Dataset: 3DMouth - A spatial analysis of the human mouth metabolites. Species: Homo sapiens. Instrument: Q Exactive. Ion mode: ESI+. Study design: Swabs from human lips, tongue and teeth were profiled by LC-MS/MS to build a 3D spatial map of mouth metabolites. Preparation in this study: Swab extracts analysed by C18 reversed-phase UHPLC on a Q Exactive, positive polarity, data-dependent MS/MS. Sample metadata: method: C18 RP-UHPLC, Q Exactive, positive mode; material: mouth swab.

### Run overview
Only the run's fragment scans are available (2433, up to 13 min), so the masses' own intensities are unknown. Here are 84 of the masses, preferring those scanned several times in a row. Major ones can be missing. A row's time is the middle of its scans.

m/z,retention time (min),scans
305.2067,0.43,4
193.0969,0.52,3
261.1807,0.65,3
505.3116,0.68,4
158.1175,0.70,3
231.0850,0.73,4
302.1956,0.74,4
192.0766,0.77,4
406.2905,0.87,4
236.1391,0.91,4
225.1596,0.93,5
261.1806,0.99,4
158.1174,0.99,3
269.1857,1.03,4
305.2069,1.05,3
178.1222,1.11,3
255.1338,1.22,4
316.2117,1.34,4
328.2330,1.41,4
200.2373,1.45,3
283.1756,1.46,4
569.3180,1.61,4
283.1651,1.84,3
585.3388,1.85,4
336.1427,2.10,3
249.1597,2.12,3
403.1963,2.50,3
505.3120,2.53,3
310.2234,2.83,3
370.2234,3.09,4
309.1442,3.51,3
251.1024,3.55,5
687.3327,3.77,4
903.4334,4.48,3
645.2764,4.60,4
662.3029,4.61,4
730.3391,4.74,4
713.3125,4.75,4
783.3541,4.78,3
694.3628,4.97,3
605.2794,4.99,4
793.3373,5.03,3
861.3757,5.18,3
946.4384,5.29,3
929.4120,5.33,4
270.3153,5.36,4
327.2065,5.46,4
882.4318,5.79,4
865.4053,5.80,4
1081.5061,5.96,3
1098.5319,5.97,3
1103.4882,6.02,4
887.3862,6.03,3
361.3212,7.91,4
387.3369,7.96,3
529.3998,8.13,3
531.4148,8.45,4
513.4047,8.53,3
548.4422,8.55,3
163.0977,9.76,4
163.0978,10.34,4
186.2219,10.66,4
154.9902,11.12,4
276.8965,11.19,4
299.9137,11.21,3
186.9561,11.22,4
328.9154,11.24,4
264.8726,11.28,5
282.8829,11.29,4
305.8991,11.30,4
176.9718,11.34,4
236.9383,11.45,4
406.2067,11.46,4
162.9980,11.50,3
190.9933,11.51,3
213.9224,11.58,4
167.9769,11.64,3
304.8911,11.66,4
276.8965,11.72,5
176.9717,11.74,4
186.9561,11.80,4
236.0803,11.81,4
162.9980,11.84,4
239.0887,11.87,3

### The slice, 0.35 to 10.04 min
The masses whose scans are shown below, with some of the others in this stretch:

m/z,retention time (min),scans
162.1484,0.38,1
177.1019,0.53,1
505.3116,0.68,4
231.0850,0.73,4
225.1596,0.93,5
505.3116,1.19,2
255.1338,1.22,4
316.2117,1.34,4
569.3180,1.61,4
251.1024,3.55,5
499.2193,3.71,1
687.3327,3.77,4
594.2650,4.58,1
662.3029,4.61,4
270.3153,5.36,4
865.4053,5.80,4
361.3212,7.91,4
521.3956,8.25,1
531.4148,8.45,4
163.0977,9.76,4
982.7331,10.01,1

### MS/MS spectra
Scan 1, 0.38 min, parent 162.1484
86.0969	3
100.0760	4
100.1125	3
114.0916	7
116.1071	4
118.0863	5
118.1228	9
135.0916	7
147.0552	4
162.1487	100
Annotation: Tentative composition C8H20NO2+. This spectrum alone may not be enough to confirm it. (p = 0.82).
Peak assignments:
- 86.0969 C5H12N+ (loss of C3H8O2)
- 100.0760 C5H10NO+
- 100.1125 C6H14N+ (loss of C2H6O2)
- 114.0916 C6H12NO+
- 116.1071 C6H14NO+ (loss of C2H6O)
- 118.0863 C5H12NO2+ (loss of C3H8)
- 118.1228 C6H16NO+ (loss of C2H4O)
- 162.1487 C8H20NO2+ precursor
Chance of each structure for C8H20NO2 [M]+:
- diethyl-bis(2-hydroxyethyl)azanium, CC[N+](CC)(CCO)CCO 0.40
- other 0.60

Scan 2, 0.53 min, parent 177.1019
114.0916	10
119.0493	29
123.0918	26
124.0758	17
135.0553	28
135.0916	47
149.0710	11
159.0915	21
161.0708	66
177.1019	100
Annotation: Tentative composition C10H13N2O+. (p = 0.85).
Peak assignments:
- 119.0493 C8H7O+ (loss of C2H6N2)
- 123.0918 C7H11N2+ (loss of C3H2O)
- 124.0758 C7H10NO+ (loss of C3H3N)
- 135.0553 C7H7N2O+ (loss of C3H6)
- 135.0916 C8H11N2+ (loss of C2H2O)
- 149.0710 C8H9N2O+ (loss of C2H4)
- 159.0915 C10H11N2+ (loss of H2O)
- 161.0708 C9H9N2O+ (loss of CH4)
- 177.1019 C10H13N2O+ precursor

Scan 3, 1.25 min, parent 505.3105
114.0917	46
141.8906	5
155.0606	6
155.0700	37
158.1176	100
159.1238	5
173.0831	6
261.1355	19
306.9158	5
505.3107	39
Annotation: Tentative composition C24H45N2O9+. (p = 0.50).
Peak assignments:
- 114.0917 C6H12NO+
- 158.1176 C8H16NO2+
- 261.1355 C12H21O6+
- 505.3107 C24H45N2O9+ precursor

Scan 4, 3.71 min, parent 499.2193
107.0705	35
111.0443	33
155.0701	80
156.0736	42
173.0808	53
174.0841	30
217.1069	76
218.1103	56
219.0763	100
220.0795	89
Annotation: Small ions: 107.0705 C4H11O3+. Formula: undetermined. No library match.

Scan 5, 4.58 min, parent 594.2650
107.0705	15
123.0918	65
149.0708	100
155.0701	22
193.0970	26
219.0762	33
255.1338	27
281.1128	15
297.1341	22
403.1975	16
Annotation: Small ions: 123.0918 C7H11N2+, 107.0705 C4H11O3+. Tentative formulas, best first: C32H40N3O6S+, score 0.18; C28H40N3O11+, score 0.09. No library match.

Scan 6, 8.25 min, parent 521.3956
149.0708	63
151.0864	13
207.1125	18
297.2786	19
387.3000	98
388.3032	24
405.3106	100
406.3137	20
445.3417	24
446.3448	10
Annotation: Ion C30H53N2O5+, likely [M+H]+ of C30H52N2O5; structure open. (p = 0.72).
Peak assignments:
- 149.0708 C8H9N2O+
- 151.0864 C8H11N2O+
- 207.1125 C11H15N2O2+
- 297.2786 C19H37O2+
- 405.3106 C24H41N2O3+ (loss of C6H12O2)
- 445.3417 C27H45N2O3+ (loss of C3H8O2)

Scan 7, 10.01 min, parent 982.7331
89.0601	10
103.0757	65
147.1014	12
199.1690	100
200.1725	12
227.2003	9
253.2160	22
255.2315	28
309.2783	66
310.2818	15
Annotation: Small ions: 89.0601 C4H9O2+. Formula: undetermined. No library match.

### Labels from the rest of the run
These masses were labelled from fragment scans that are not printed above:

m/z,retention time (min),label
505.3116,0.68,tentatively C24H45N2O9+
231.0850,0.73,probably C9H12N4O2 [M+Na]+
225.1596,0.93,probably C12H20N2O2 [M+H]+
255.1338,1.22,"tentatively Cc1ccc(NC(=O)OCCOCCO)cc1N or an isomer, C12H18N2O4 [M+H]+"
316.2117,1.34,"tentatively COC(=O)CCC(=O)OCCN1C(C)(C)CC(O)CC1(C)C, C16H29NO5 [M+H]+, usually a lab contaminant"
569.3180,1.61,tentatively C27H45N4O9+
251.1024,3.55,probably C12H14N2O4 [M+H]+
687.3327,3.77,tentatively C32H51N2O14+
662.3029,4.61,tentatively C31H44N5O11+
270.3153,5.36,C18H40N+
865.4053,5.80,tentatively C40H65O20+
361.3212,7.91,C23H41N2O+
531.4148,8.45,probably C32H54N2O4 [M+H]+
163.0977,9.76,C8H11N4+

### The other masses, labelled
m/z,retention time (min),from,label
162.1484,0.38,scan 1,tentatively C8H20NO2+
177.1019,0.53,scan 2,tentatively C10H13N2O+
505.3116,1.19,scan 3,tentatively C24H45N2O9+
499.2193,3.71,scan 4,not assigned
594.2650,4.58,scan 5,not assigned
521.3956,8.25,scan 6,probably C30H52N2O5 [M+H]+
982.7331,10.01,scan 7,not assigned